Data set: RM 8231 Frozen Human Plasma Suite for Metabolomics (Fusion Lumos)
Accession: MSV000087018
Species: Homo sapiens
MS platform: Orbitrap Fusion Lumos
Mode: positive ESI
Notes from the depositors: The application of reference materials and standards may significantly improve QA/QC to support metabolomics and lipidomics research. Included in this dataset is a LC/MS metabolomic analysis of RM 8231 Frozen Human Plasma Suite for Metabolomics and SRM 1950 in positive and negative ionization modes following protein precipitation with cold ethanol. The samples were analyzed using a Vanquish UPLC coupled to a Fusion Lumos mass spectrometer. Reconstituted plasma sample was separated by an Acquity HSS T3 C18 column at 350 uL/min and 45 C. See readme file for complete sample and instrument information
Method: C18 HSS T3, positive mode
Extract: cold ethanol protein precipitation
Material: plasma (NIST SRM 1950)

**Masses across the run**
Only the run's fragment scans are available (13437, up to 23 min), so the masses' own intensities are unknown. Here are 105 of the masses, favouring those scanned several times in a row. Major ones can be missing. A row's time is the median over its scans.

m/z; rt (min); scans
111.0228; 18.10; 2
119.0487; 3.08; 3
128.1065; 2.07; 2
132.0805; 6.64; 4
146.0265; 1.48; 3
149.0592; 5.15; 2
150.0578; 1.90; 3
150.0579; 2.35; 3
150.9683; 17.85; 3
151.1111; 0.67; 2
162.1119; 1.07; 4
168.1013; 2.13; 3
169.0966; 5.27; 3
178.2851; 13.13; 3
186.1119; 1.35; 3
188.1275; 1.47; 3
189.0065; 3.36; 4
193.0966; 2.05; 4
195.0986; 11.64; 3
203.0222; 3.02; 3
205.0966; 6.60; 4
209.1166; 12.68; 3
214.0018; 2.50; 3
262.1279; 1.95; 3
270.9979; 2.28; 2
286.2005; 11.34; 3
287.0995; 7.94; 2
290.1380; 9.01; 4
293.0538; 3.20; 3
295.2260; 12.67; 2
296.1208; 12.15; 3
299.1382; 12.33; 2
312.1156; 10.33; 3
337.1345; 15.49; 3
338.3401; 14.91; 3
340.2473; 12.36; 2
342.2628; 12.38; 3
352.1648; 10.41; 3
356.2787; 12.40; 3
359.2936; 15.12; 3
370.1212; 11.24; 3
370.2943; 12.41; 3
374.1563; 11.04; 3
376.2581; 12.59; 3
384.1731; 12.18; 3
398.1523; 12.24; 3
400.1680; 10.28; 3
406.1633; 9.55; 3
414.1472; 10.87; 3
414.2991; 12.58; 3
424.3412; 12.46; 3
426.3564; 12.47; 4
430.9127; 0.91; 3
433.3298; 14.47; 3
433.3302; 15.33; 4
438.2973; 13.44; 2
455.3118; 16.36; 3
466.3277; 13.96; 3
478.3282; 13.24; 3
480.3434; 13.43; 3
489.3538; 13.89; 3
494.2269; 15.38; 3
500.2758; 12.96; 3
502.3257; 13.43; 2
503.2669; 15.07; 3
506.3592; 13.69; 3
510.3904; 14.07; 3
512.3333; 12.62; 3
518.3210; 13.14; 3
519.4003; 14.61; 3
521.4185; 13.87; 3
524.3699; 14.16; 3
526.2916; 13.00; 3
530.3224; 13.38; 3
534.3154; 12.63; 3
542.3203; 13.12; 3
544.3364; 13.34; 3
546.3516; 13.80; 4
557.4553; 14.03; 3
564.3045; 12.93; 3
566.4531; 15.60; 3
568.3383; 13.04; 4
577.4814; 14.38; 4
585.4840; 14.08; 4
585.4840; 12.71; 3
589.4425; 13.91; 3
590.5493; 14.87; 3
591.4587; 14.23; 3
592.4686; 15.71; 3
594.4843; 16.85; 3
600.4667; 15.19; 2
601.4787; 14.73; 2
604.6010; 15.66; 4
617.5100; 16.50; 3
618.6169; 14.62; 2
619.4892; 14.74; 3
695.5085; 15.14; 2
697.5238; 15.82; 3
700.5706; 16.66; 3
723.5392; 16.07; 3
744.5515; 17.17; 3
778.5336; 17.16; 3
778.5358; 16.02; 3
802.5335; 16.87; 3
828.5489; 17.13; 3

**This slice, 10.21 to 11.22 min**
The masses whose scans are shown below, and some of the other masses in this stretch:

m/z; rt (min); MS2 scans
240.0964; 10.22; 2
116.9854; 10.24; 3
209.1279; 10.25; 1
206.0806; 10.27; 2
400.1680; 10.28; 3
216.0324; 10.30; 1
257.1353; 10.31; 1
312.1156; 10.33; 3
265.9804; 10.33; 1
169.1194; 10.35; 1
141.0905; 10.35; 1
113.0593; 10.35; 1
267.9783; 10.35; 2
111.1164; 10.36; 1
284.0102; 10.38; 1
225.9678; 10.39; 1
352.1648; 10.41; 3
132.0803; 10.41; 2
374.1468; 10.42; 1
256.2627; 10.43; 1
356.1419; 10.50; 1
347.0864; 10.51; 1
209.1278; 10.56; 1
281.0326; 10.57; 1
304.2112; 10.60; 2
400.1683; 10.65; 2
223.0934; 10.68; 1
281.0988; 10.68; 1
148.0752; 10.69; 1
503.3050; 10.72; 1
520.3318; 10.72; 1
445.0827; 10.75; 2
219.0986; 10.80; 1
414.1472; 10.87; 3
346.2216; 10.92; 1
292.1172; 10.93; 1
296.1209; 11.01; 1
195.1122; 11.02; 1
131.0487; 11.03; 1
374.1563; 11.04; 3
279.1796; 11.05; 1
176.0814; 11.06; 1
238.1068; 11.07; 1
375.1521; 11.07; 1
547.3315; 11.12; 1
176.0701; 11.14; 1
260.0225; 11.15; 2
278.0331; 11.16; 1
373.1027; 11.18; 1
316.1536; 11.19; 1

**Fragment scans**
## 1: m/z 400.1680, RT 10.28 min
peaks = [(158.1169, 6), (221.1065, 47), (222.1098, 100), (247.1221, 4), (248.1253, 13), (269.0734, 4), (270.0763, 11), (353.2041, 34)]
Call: Composition C21H26N3O3S+; not identified further. A better scan would help confirm this. Much of the strong signal is not assigned to this ion.

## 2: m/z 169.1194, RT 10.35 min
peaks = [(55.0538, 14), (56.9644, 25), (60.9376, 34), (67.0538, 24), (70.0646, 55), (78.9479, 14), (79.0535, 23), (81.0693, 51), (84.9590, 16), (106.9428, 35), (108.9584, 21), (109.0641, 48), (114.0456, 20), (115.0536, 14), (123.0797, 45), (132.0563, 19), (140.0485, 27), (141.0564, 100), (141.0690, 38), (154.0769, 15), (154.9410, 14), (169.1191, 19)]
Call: Low-mass fragments fit 123.0797 C8H11O+, 109.0641 C7H9O+.

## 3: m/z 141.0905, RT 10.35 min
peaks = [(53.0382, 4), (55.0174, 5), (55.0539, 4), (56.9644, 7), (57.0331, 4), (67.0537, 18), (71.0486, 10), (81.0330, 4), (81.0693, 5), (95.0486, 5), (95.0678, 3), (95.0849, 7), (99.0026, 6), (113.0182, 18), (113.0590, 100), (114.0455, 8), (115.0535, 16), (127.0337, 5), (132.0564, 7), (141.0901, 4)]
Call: C8H13O2+; most likely C8H12O2 as [M+H]+. No structure assigned.
Ranked candidates for C8H12O2 [M+H]+:
  10% 3-Ethoxy-2-cyclohexen-1-one, CCOC1=CC(=O)CCC1
  4% ethyl hex-5-ynoate, C#CCCCC(=O)OCC
  86% something else
Peak formulas, by exact mass:
  55.0174: C3H3O+
  67.0537: C5H7+
  71.0486: C4H7O+
  81.0330: C5H5O+
  81.0693: C6H9+
  95.0486: C6H7O+
  95.0849: C7H11+
  113.0590: C6H9O2+
  141.0901: C8H13O2+ (precursor)

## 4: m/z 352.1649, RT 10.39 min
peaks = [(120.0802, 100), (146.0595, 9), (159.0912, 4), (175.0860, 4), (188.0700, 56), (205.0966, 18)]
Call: [M+H]+, C20H21N3O3, NC(Cc1ccccc1)C(=O)NC(Cc1c[nH]c2ccccc12)C(=O)O, H-phe-trp-oh [level 2].
Peak formulas, by exact mass:
  120.0802: C8H10N+ phenylalanine immonium
  146.0595: C9H8NO+
  159.0912: C10H11N2+ tryptophan immonium
  175.0860: C10H11N2O+
  188.0700: C11H10NO2+
  205.0966: C11H13N2O2+

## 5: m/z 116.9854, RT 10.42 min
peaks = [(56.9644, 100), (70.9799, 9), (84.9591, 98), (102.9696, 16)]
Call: Reads as inorganic or metal-containing ion.

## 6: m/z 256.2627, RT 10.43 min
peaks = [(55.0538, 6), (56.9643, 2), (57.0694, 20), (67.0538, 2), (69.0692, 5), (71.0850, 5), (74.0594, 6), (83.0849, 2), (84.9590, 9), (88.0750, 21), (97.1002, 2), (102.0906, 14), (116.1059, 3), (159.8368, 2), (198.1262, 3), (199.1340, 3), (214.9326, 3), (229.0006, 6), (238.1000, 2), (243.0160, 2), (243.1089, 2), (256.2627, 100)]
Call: [M+H]+ of C16H33NO; probably Palmitamide, CCCCCCCCCCCCCCCC(N)=O or a near isomer. Class: Fatty Acyls.
Ranked candidates for C16H33NO [M+H]+:
  44% Palmitamide, CCCCCCCCCCCCCCCC(N)=O
  56% something else
Peak formulas, by exact mass:
  55.0538: C4H7+
  57.0694: C4H9+
  67.0538: C5H7+
  69.0692: C5H9+
  71.0850: C5H11+
  74.0594: C3H8NO+
  83.0849: C6H11+
  88.0750: C4H10NO+
  97.1002: C7H13+
  102.0906: C5H12NO+
  116.1059: C6H14NO+
  256.2627: C16H34NO+ (precursor)

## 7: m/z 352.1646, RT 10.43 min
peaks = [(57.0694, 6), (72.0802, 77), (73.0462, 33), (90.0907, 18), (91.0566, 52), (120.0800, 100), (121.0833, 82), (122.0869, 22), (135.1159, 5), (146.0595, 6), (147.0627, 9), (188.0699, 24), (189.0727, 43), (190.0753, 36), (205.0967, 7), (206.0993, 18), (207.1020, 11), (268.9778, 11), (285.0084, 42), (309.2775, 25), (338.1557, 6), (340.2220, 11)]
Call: [M+H]+ of C20H21N3O3; probably H-phe-trp-oh, NC(Cc1ccccc1)C(=O)NC(Cc1c[nH]c2ccccc12)C(=O)O or a near isomer. Class: Carboxylic acids and derivatives. A better scan would help confirm this.
Peak formulas, by exact mass:
  57.0694: C4H9+
  72.0802: C4H10N+
  90.0907: C4H12NO+
  120.0800: C8H10N+
  135.1159: C10H15+
  146.0595: C9H8NO+
  188.0699: C11H10NO2+
  205.0967: C11H13N2O2+
  207.1020: C15H13N+•

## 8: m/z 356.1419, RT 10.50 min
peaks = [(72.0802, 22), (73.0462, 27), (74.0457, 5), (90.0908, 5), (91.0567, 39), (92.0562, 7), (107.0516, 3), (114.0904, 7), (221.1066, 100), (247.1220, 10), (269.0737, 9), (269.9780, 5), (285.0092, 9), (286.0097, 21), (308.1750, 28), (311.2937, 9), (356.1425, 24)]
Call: C19H22N3O2S+; most likely C19H21N3O2S as [M+H]+. No structure assigned. Class: Benzothiazepines.
Ranked candidates for C19H21N3O2S [M+H]+:
  22% O=S1c2ccccc2N=C(N2CCN(CCO)CC2)c2ccccc21 (in silico)
  78% something else
Peak formulas, by exact mass:
  72.0802: C4H10N+
  90.0908: C4H12NO+
  91.0567: C4H11S+
  114.0904: C6H12NO+
  221.1066: C15H13N2+
  247.1220: C17H15N2+
  356.1425: C19H22N3O2S+ (precursor)

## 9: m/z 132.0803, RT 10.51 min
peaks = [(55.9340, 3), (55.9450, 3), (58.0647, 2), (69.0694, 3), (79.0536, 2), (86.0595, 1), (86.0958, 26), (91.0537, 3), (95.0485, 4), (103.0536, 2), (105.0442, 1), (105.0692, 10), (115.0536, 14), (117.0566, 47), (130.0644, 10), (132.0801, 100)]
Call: Composition C9H10N+; not identified further.
Peak formulas, by exact mass:
  79.0536: C6H7+
  91.0537: C7H7+
  103.0536: C8H7+
  105.0692: C8H9+
  115.0536: C9H7+
  117.0566: C8H7N+•
  132.0801: C9H10N+ (precursor)

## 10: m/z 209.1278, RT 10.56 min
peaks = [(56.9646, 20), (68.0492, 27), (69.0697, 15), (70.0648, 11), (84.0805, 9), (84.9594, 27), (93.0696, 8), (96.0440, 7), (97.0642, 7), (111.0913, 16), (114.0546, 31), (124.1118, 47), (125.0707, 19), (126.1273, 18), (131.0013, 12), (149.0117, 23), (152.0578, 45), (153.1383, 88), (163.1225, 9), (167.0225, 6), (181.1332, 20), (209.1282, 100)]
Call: Composition C11H17N2O2+; not identified further.
Peak formulas, by exact mass:
  68.0492: C4H6N+
  69.0697: C5H9+
  70.0648: C4H8N+
  84.0805: C5H10N+
  93.0696: C7H9+
  96.0440: C5H6NO+
  97.0642: C6H9O+
  111.0913: C6H11N2+
  114.0546: C5H8NO2+
  124.1118: C8H14N+
  125.0707: C6H9N2O+
  126.1273: C8H16N+
  152.0578: C7H8N2O2+•
  153.1383: C9H17N2+
  163.1225: C10H15N2+
  181.1332: C10H17N2O+
  209.1282: C11H17N2O2+ (precursor)

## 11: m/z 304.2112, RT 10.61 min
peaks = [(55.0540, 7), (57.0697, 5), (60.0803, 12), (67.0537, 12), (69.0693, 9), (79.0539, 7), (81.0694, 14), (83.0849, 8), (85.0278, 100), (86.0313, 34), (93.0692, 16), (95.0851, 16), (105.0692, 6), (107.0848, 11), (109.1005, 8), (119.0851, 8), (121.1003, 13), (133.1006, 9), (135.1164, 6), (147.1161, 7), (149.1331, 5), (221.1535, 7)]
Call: [M+H]+ of CAR 8:0;O, C15H29NO5 (rule-based lipid annotation). Only the carbons, unsaturation and extra oxygens of the chain are known.
Peak formulas, by exact mass:
  55.0540: C4H7+
  57.0697: C4H9+
  60.0803: C3H10N+
  67.0537: C5H7+
  69.0693: C5H9+
  79.0539: C6H7+
  81.0694: C6H9+
  83.0849: C6H11+
  85.0278: C4H5O2+
  93.0692: C7H9+
  95.0851: C7H11+
  105.0692: C8H9+
  107.0848: C8H11+
  109.1005: C8H13+
  119.0851: C9H11+
  121.1003: C9H13+
  133.1006: C10H13+
  135.1164: C10H15+
  147.1161: C11H15+

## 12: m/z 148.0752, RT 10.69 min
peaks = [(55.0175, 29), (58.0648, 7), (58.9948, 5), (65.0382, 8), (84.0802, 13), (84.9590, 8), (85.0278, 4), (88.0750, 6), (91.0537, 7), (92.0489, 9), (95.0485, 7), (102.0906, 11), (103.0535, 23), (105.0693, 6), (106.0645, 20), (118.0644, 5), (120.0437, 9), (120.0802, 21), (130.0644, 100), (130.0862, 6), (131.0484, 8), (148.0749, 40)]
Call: Composition C9H10NO+; not identified further.
Peak formulas, by exact mass:
  55.0175: C3H3O+
  65.0382: C5H5+
  91.0537: C7H7+
  92.0489: C6H6N+
  95.0485: C6H7O+
  103.0535: C8H7+
  105.0693: C8H9+
  106.0645: C7H8N+
  118.0644: C8H8N+
  120.0437: C7H6NO+
  120.0802: C8H10N+
  130.0644: C9H8N+
  131.0484: C9H7O+
  148.0749: C9H10NO+ (precursor)

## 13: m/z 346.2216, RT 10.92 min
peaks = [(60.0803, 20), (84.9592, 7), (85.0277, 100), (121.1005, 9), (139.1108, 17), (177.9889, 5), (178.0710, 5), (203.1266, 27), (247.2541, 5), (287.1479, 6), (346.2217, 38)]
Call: CAR 10:1;O2, C17H31NO6, [M+H]+; acylcarnitine by its class-specific fragments.
Peak formulas, by exact mass:
  60.0803: C3H10N+
  85.0277: C4H5O2+
  121.1005: C9H13+
  139.1108: C9H15O+
  203.1266: C10H19O4+
  287.1479: C14H23O6+
  346.2217: C17H32NO6+ (precursor)

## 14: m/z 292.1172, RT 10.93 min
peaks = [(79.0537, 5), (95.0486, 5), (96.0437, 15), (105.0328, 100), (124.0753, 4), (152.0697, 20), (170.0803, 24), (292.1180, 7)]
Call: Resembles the [M+H]+ spectrum of Benzoylecgonine (CN1C2CCC1C(C(=O)O)C(OC(=O)c1ccccc1)C2, m/z 290.1387); the precursor differs by +O -CH2. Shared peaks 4, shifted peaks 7. Formula C15H17NO5, [M+H]+. Treat the relationship as a lead only.
Peak formulas, by exact mass:
  79.0537: C6H7+
  95.0486: C6H7O+
  96.0437: C5H6NO+
  105.0328: C7H5O+
  124.0753: C7H10NO+
  152.0697: C8H10NO2+
  170.0803: C8H12NO3+
  292.1180: C15H18NO5+ (precursor)

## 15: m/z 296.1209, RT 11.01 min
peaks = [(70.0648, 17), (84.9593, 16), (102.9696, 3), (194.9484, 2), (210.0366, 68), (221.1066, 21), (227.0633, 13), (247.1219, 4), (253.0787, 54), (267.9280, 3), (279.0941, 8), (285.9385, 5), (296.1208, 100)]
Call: [M+H]+ of C17H17N3S; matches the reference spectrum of c1ccc2c(c1)N=C(N1CCNCC1)c1ccccc1S2. Class: Organoheterocyclic compounds / Benzothiazepines.
Peak formulas, by exact mass:
  70.0648: C4H8N+
  210.0366: C13H8NS+
  221.1066: C15H13N2+
  227.0633: C13H11N2S+
  247.1219: C17H15N2+
  253.0787: C15H13N2S+
  279.0941: C17H15N2S+
  296.1208: C17H18N3S+ (precursor)

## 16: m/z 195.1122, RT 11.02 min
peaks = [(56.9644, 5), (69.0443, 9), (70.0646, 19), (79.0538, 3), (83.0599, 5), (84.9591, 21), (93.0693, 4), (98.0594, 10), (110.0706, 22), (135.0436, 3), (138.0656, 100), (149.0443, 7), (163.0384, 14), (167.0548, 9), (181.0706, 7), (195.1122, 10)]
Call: Tentative composition C10H15N2O2+. Another ion of the same compound would help confirm this. Much of the strong signal is not assigned to this ion.

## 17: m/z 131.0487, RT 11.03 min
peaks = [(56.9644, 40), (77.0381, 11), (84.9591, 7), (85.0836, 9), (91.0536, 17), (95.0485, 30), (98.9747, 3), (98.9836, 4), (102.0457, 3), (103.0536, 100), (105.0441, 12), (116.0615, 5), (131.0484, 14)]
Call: Composition C9H7O+; not identified further.
Peak formulas, by exact mass:
  77.0381: C6H5+
  103.0536: C8H7+
  131.0484: C9H7O+ (precursor)

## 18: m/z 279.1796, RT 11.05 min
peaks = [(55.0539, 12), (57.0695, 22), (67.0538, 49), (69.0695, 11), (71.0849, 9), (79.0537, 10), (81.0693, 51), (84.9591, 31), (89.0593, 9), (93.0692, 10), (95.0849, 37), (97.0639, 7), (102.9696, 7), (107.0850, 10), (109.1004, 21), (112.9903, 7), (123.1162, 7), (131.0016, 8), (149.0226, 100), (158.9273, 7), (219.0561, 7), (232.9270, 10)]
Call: Low-mass fragments fit 89.0593 C4H9O2+, 79.0537 C6H7+, 71.0849 C5H11+, 69.0695 C5H9+, 67.0538 C5H7+, 57.0695 C4H9+, 55.0539 C4H7+.

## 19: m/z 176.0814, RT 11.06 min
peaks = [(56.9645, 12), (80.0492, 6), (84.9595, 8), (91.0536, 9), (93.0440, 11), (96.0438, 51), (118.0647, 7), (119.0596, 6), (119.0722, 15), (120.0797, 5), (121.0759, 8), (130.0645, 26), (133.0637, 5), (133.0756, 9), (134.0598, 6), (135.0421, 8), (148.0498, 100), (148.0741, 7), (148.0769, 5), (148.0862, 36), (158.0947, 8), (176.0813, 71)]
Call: Composition C9H10N3O+; not identified further.
Peak formulas, by exact mass:
  80.0492: C5H6N+
  91.0536: C7H7+
  93.0440: C5H5N2+
  96.0438: C5H6NO+
  118.0647: C8H8N+
  119.0596: C7H7N2+
  119.0722: C8H9N+•
  120.0797: C8H10N+
  121.0759: C7H9N2+
  133.0756: C8H9N2+
  134.0598: C8H8NO+
  148.0498: C7H6N3O+
  148.0862: C8H10N3+
  176.0813: C9H10N3O+ (precursor)

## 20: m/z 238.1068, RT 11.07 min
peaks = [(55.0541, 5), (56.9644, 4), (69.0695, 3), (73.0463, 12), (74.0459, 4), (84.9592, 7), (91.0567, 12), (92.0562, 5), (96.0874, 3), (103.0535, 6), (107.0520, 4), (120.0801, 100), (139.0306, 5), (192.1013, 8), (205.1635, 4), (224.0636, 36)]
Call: C12H16NO4+; most likely C12H15NO4 as [M+H]+. No structure assigned.
Ranked candidates for C12H15NO4 [M+H]+:
  18% N-lactoyl-phenylalanine, CC(O)C(=O)NC(Cc1ccccc1)C(=O)O
  82% something else
Peak formulas, by exact mass:
  55.0541: C4H7+
  103.0535: C8H7+
  120.0801: C8H10N+
  192.1013: C11H14NO2+

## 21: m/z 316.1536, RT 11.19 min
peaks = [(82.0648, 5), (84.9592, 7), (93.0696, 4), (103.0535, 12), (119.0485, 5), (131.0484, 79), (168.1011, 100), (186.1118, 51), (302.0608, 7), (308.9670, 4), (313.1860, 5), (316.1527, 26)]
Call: C18H22NO4+; most likely C18H21NO4 as [M+H]+. No structure assigned. Class: Cinnamic acids and derivatives.
Ranked candidates for C18H21NO4 [M+H]+:
  44% CN1C2CCC1C(C(=O)O)C(OC(=O)C=Cc1ccccc1)C2
  3% COC(=O)C1C2CCC(CC1OC(=O)C=Cc1ccccc1)N2 (in silico)
  53% something else
Peak formulas, by exact mass:
  82.0648: C5H8N+
  93.0696: C7H9+
  103.0535: C8H7+
  119.0485: C8H7O+
  131.0484: C9H7O+
  168.1011: C9H14NO2+
  186.1118: C9H16NO3+
  316.1527: C18H22NO4+ (precursor)

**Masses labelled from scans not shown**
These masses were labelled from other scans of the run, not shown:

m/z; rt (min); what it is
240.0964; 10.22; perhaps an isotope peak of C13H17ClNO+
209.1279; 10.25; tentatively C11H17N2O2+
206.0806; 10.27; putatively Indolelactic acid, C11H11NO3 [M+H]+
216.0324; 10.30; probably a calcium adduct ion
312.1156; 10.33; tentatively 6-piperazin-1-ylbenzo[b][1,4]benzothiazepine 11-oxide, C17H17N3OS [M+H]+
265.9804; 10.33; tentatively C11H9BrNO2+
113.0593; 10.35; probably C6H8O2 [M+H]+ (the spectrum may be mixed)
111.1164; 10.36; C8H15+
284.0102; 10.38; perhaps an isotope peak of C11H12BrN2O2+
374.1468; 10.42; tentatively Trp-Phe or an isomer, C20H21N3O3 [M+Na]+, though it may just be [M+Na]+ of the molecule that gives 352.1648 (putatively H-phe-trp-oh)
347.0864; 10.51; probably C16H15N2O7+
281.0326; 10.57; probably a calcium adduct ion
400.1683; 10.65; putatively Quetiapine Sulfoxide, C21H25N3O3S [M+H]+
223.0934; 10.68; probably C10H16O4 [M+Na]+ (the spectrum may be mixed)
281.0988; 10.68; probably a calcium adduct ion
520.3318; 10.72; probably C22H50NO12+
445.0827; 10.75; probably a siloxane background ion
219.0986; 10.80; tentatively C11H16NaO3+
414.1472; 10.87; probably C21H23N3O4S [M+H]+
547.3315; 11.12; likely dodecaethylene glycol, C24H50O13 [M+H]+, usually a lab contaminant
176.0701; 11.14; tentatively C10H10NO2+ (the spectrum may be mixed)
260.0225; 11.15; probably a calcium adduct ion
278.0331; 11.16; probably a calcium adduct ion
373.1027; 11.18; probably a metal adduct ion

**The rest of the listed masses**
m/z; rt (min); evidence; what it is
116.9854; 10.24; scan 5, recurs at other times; probably an inorganic or metal-containing ion (perhaps background, or a peak's tail)
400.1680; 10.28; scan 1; probably C21H26N3O3S+ (the spectrum may be mixed)
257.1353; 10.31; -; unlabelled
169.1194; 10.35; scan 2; unlabelled
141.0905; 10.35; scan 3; probably C8H12O2 [M+H]+
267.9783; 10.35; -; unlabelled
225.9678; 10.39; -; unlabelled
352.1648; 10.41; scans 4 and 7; putatively H-phe-trp-oh, C20H21N3O3 [M+H]+
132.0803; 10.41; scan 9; C9H10N+
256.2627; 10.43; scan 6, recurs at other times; likely Palmitamide or an isomer, C16H33NO [M+H]+, usually a lab contaminant (perhaps background, or a peak's tail)
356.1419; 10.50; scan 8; probably C19H21N3O2S [M+H]+
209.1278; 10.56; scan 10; C11H17N2O2+
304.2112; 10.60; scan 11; CAR 8:0;O, C15H29NO5 [M+H]+
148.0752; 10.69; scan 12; C9H10NO+
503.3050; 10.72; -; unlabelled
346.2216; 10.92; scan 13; CAR 10:1;O2, C17H31NO6 [M+H]+
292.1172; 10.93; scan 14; probably C15H17NO5 [M+H]+
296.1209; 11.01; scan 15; putatively c1ccc2c(c1)N=C(N1CCNCC1)c1ccccc1S2, C17H17N3S [M+H]+
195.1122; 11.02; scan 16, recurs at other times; tentatively C10H15N2O2+ (the spectrum may be mixed) (perhaps background, or a peak's tail)
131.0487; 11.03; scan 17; C9H7O+
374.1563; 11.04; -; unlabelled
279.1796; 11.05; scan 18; unlabelled
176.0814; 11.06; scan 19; C9H10N3O+
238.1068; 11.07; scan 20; probably C12H15NO4 [M+H]+
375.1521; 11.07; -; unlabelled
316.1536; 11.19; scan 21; probably C18H21NO4 [M+H]+